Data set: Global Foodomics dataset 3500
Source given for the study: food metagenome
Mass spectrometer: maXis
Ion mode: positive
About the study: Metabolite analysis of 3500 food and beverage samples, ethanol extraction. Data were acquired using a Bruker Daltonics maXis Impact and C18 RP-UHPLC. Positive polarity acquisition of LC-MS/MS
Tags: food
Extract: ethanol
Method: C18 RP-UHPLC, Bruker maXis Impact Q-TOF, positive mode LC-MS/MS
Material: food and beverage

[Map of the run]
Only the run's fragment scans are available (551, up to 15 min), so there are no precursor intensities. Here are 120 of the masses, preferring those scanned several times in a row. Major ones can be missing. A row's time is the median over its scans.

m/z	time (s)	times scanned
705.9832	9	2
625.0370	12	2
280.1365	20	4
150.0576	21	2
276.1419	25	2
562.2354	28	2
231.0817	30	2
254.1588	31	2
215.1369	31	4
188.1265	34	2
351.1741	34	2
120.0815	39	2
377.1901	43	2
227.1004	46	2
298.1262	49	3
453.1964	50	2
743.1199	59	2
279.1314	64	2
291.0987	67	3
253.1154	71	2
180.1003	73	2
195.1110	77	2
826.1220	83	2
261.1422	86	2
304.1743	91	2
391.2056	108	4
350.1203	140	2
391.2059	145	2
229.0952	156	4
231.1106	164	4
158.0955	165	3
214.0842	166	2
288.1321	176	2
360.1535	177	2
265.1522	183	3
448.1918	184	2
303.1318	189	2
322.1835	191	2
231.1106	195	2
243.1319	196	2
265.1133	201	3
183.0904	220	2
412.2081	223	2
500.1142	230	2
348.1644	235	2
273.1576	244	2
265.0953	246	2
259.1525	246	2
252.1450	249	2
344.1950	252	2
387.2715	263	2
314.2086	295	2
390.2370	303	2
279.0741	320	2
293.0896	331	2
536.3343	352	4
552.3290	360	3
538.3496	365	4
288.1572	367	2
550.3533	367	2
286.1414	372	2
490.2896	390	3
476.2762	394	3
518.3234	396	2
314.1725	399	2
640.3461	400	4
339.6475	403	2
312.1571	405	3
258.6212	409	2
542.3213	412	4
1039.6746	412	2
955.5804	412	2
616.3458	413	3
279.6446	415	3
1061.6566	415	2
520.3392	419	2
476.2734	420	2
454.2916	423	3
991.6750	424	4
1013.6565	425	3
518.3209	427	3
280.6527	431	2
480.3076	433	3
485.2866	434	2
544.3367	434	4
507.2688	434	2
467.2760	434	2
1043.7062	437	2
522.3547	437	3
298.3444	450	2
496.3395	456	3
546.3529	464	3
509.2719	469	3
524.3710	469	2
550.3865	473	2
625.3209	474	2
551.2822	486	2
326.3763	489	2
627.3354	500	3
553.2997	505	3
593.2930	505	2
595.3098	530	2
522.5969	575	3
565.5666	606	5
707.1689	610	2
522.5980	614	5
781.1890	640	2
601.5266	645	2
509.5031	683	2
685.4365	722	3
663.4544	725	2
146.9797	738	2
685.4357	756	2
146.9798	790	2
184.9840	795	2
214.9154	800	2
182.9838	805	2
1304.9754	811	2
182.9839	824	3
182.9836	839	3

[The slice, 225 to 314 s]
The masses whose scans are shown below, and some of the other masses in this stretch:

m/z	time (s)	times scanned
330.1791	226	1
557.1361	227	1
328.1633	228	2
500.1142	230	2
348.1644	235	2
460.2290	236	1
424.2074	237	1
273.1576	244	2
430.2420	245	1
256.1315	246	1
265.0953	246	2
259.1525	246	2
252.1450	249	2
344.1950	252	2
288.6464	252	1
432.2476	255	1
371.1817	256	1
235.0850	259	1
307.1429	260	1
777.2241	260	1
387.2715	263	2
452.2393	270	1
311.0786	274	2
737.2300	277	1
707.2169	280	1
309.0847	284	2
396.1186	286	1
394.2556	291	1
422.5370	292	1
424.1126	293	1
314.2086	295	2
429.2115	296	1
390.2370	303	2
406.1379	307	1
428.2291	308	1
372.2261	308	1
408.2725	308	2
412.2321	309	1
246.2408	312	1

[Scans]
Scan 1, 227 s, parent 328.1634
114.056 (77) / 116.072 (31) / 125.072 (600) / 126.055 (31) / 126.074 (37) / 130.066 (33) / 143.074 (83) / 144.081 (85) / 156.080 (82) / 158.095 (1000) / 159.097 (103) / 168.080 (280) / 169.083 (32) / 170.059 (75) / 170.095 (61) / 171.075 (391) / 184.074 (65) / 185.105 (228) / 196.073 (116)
Likely formula C18H21N3O3 ([M+H]+, ion C18H22N3O3+). (p = 1.00). Likely class: Harmala alkaloids.
Candidates for C18H21N3O3 [M+H]+, with the chance of each: CC1NC(C(=O)N2CCCC2C(=O)O)Cc2c1[nH]c1ccccc21 (in silico): 17%; other: 83%
Fragment ions: 185.105 = C12H13N2+; 171.075 = C7H11N2O3+; 170.095 = C12H12N+; 170.059 = C11H8NO+; 168.080 = C12H10N+; 158.095 = C11H12N+; 156.080 = C11H10N+; 144.081 = C10H10N+; 125.072 = C6H9N2O+; 114.056 = C5H8NO2+

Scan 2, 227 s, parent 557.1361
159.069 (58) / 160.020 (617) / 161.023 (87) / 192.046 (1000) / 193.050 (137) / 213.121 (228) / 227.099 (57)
Formula candidates: C24H26N2NaO12+ 0.14.

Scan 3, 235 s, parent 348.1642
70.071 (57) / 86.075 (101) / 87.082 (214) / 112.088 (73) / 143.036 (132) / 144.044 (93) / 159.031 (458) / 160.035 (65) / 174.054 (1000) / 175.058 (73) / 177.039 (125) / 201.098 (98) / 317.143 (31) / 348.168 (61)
Likely formula C16H21N5O4 ([M+H]+, ion C16H22N5O4+). (p = 0.98).
Fragment ions: 348.168 = C16H22N5O4+ precursor; 201.098 = C7H13N4O3+; 177.039 = C7H5N4O2+; 174.054 = C10H8NO2+; 144.044 = C9H6NO+

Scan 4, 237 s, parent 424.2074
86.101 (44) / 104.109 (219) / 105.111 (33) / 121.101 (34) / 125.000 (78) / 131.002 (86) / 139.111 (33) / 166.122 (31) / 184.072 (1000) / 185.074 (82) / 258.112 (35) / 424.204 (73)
Tentatively the lipid PC 10:1 (C18H34NO8P, [M+H]+). (p = 0.85).
Fragment ions: 424.204 = C18H35NO8P+ precursor; 184.072 = C5H15NO4P+; 125.000 = C2H6O4P+; 104.109 = C5H14NO+

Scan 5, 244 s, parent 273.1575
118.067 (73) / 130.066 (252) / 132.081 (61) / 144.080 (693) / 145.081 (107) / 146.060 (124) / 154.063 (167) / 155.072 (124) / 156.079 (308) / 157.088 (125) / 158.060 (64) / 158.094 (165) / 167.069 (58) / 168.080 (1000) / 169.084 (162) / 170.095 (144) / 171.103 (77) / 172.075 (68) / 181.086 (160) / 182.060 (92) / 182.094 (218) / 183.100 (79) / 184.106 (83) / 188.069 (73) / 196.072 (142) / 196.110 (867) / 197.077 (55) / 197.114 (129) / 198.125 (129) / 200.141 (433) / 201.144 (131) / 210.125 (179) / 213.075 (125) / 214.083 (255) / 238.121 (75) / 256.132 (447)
Likely formula C16H20N2O2 ([M+H]+, ion C16H21N2O2+). (p = 0.99).
Candidates for C16H20N2O2 [M+H]+, with the chance of each: CC(C)CC1NC(C(=O)O)Cc2c1[nH]c1ccccc21: 25%; CCCCC1NC(C(=O)O)Cc2c1[nH]c1ccccc21: 6%; CC(C)=CCc1[nH]c2ccccc2c1CC(N)C(=O)O: 4%; other: 65%
Fragment ions: 256.132 = C16H18NO2+ (NH3 lost); 238.121 = C16H16NO+ (H2O + NH3 lost); 210.125 = C15H16N+ (CH5NO2 lost); 200.141 = C14H18N+ (C2H3NO2 lost); 198.125 = C14H16N+ (C2H5NO2 lost); 196.110 = C14H14N+ (C2H7NO2 lost); 188.069 = C11H10NO2+ (C5H11N lost); 182.094 = C13H12N+ (C3H9NO2 lost); 172.075 = C11H10NO+; 170.095 = C12H12N+; 168.080 = C12H10N+; 158.060 = C10H8NO+; 156.079 = C11H10N+; 154.063 = C11H8N+; 146.060 = C9H8NO+; 144.080 = C10H10N+; 132.081 = C9H10N+; 130.066 = C9H8N+

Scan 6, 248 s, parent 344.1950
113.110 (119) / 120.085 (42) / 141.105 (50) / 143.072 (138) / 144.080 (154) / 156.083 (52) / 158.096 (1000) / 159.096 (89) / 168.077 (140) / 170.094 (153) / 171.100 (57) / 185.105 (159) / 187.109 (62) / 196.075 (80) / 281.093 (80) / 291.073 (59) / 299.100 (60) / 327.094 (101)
Likely formula C19H25N3O3 ([M+H]+, ion C19H26N3O3+). (p = 0.94).
Fragment ions: 196.075 = C13H10NO+; 187.109 = C8H15N2O3+; 185.105 = C12H13N2+; 170.094 = C12H12N+; 168.077 = C7H10N3O2+; 158.096 = C11H12N+; 144.080 = C10H10N+

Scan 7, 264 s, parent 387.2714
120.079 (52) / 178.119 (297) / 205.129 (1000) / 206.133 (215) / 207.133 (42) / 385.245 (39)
The ion is C20H36N4NaO2+. (p = 0.98).
Fragment ions: 205.129 = C10H18N2NaO+; 178.119 = C9H17NNaO+; 120.079 = C6H11NNa+

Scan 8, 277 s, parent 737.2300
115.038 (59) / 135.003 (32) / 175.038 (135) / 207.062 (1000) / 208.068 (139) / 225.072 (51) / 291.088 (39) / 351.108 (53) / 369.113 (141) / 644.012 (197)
Likely formula C34H42O19 ([M+H-H2O]+, ion C34H41O18+). (p = 0.93). Likely class: Cinnamic acids and derivatives.
Candidates for C34H42O19 [M+H-H2O]+, with the chance of each: 1,2-Disinapoylgentiobiose, COc1cc(C=CC(=O)OC2OC(COC3OC(CO)C(O)C(O)C3O)C(O)C(O)C2OC(=O)C=Cc2cc(OC)c(O)c(OC)c2)cc(OC)c1O: 6%; 3',6-Disinapoylsucrose, COc1cc(C=CC(=O)OCC2OC(OC3(CO)OC(CO)C(O)C3OC(=O)C=Cc3cc(OC)c(O)c(OC)c3)C(O)C(O)C2O)cc(OC)c1O: 6%; COc1cc(C=CC(=O)OCC2OC(CO)(OC3OC(CO)C(O)C(OC(=O)C=Cc4cc(OC)c(O)c(OC)c4)C3O)C(O)C2O)cc(OC)c1O: 3%; other: 85%
Fragment ions: 351.108 = C17H19O8+; 207.062 = C11H11O4+; 175.038 = C10H7O3+; 115.038 = C5H7O3+

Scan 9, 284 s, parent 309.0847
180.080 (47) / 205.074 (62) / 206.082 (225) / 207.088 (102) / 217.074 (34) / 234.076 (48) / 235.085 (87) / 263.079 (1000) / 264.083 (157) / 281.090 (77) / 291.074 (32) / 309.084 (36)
Likely Flazin, O=C(O)c1cc2c([nH]c3ccccc32)c(-c2ccc(CO)o2)n1 (C17H12N2O4, [M+H]+). (p = 0.81).
Candidates for C17H12N2O4 [M+H]+, with the chance of each: Flazin, O=C(O)c1cc2c([nH]c3ccccc32)c(-c2ccc(CO)o2)n1: 81%; other: 19%
Fragment ions: 309.084 = C17H13N2O4+ precursor; 281.090 = C16H13N2O3+ (CO lost); 263.079 = C16H11N2O2+ (CH2O2 lost); 235.085 = C15H11N2O+ (C2H2O3 lost); 205.074 = C14H9N2+; 180.080 = C13H10N+

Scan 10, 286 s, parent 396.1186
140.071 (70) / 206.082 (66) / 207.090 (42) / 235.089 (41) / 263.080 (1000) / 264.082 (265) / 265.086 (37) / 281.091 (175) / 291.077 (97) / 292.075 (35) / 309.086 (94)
Likely formula C20H17N3O6 ([M+H]+, ion C20H18N3O6+). (p = 0.89).
Candidates for C20H17N3O6 [M+H]+, with the chance of each: O=C(NC(CO)C(=O)O)c1cc2c([nH]c3ccccc32)c(-c2ccc(CO)o2)n1 (in silico): 20%; other: 80%
Fragment ions: 309.086 = C17H13N2O4+ (C3H5NO2 lost); 291.077 = C17H11N2O3+; 281.091 = C16H13N2O3+; 263.080 = C16H11N2O2+; 207.090 = C14H11N2+; 206.082 = C11H12NO3+; 140.071 = C7H10NO2+

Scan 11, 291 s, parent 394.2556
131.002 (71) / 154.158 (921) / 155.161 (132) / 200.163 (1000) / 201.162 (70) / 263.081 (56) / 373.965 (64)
Formula candidates: C22H36NO5+ 0.46; C19H40NO5S+ 0.11. Fragments with one fitting formula: 154.158 C10H20N+.

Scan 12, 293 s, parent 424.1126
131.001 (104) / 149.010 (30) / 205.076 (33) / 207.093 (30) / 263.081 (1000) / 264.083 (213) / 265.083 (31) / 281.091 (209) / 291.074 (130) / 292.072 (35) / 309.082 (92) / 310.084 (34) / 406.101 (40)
Likely formula C21H17N3O7 ([M+H]+, ion C21H18N3O7+). (p = 0.84).
Candidates for C21H17N3O7 [M+H]+, with the chance of each: O=C(O)CC(NC(=O)c1cc2c([nH]c3ccccc32)c(-c2ccc(CO)o2)n1)C(=O)O (in silico): 17%; other: 83%
Fragment ions: 281.091 = C16H13N2O3+; 263.081 = C16H11N2O2+

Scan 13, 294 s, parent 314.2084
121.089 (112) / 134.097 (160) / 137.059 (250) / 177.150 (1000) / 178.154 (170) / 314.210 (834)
Ion formula probably C20H28NO2+. (p = 0.68).
Fragment ions: 314.210 = C20H28NO2+ precursor; 137.059 = C8H9O2+; 134.097 = C9H12N+

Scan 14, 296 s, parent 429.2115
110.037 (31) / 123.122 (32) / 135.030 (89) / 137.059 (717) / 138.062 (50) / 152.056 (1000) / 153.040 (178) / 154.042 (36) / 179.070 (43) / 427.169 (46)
Formula candidates: C22H29N4O5+ 0.19.

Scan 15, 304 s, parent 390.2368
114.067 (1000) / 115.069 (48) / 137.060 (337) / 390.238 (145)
Ion formula probably C21H32N3O4+. This ion alone may not settle the call. (p = 0.82).
Fragment ions: 390.238 = C21H32N3O4+ precursor; 137.060 = C8H9O2+

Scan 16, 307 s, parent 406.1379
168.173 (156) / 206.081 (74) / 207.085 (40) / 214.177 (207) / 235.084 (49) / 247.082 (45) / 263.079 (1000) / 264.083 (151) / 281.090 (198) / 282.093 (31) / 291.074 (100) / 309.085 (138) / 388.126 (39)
Ion formula probably C22H20N3O5+. (p = 0.63).
Candidates for C22H19N3O5 [M+H]+, with the chance of each: O=C(O)C1CCCN1C(=O)c1cc2c([nH]c3ccccc32)c(-c2ccc(CO)o2)n1 (in silico): 19%; other: 81%
Fragment ions: 309.085 = C17H13N2O4+ (C5H7NO lost); 291.074 = C17H11N2O3+; 281.090 = C16H13N2O3+; 235.084 = C15H11N2O+; 206.081 = C11H12NO3+

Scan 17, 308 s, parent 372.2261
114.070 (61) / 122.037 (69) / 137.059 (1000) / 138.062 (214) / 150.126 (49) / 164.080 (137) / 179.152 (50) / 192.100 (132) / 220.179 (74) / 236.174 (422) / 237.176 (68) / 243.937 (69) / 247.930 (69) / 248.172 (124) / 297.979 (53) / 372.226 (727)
Likely formula C21H29N3O3 ([M+H]+, ion C21H30N3O3+). (p = 0.82).
Fragment ions: 372.226 = C21H30N3O3+ precursor; 236.174 = C13H22N3O+; 220.179 = C13H22N3+; 192.100 = C11H14NO2+; 164.080 = C8H10N3O+; 150.126 = C10H16N+; 137.059 = C8H9O2+

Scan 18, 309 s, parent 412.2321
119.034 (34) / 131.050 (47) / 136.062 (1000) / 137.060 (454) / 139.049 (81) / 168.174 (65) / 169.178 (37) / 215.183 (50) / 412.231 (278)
Tentatively CCCCCC(CC(=O)CCc1ccc(O)c(OC)c1)n1cnc2c(N)ncnc21 (C22H29N5O3, [M+H]+). (p = 0.63). Likely class: Imidazopyrimidines.
Candidates for C22H29N5O3 [M+H]+, with the chance of each: CCCCCC(CC(=O)CCc1ccc(O)c(OC)c1)n1cnc2c(N)ncnc21: 63%; other: 37%
Fragment ions: 412.231 = C22H30N5O3+ precursor; 168.174 = C11H22N+; 139.049 = C6H7N2O2+; 137.060 = C8H9O2+; 136.062 = C5H6N5+; 131.050 = C9H7O+

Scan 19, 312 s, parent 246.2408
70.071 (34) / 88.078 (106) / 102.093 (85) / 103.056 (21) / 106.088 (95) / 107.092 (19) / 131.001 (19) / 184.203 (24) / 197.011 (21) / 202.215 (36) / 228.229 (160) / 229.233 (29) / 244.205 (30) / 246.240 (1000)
The ion is C14H32NO2+. This scan alone may not settle the call.

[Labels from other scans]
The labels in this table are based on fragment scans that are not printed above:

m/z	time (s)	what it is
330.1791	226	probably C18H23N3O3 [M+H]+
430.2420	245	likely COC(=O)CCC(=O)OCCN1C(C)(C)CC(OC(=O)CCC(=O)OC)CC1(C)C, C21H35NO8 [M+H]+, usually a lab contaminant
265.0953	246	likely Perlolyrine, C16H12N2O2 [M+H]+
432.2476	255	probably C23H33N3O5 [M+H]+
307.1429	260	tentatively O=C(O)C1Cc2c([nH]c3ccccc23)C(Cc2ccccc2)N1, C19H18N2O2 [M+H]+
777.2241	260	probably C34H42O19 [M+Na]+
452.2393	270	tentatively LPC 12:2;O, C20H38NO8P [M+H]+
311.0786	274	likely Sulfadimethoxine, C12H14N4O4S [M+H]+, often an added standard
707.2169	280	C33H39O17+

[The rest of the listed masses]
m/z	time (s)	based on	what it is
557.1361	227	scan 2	not assigned
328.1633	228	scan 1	probably C18H21N3O3 [M+H]+
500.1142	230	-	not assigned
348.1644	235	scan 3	probably C16H21N5O4 [M+H]+
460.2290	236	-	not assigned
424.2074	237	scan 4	tentatively PC 10:1, C18H34NO8P [M+H]+
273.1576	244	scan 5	probably C16H20N2O2 [M+H]+
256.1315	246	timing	probably [M+H-NH3]+ of the molecule that gives 273.1576 (C16H20N2O2)
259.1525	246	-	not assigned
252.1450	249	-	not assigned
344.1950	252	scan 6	probably C19H25N3O3 [M+H]+
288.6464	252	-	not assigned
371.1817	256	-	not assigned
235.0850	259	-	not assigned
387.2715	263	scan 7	C20H36N4NaO2+
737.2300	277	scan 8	probably C34H42O19 [M+H-H2O]+
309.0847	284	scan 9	likely Flazin, C17H12N2O4 [M+H]+
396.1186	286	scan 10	probably C20H17N3O6 [M+H]+
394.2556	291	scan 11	not assigned
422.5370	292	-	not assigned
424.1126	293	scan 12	probably C21H17N3O7 [M+H]+
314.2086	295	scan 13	tentatively C20H28NO2+
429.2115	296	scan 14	not assigned
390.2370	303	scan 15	tentatively C21H32N3O4+
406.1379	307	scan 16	tentatively C22H20N3O5+
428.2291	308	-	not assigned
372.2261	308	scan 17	probably C21H29N3O3 [M+H]+
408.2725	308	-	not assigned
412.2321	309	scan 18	tentatively CCCCCC(CC(=O)CCc1ccc(O)c(OC)c1)n1cnc2c(N)ncnc21, C22H29N5O3 [M+H]+
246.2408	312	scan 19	probably C14H32NO2+

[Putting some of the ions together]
- At 244 s, 2 masses probably come from one molecule, C16H20N2O2: 273.1576 [M+H]+ and 256.1315 [M+H-NH3]+.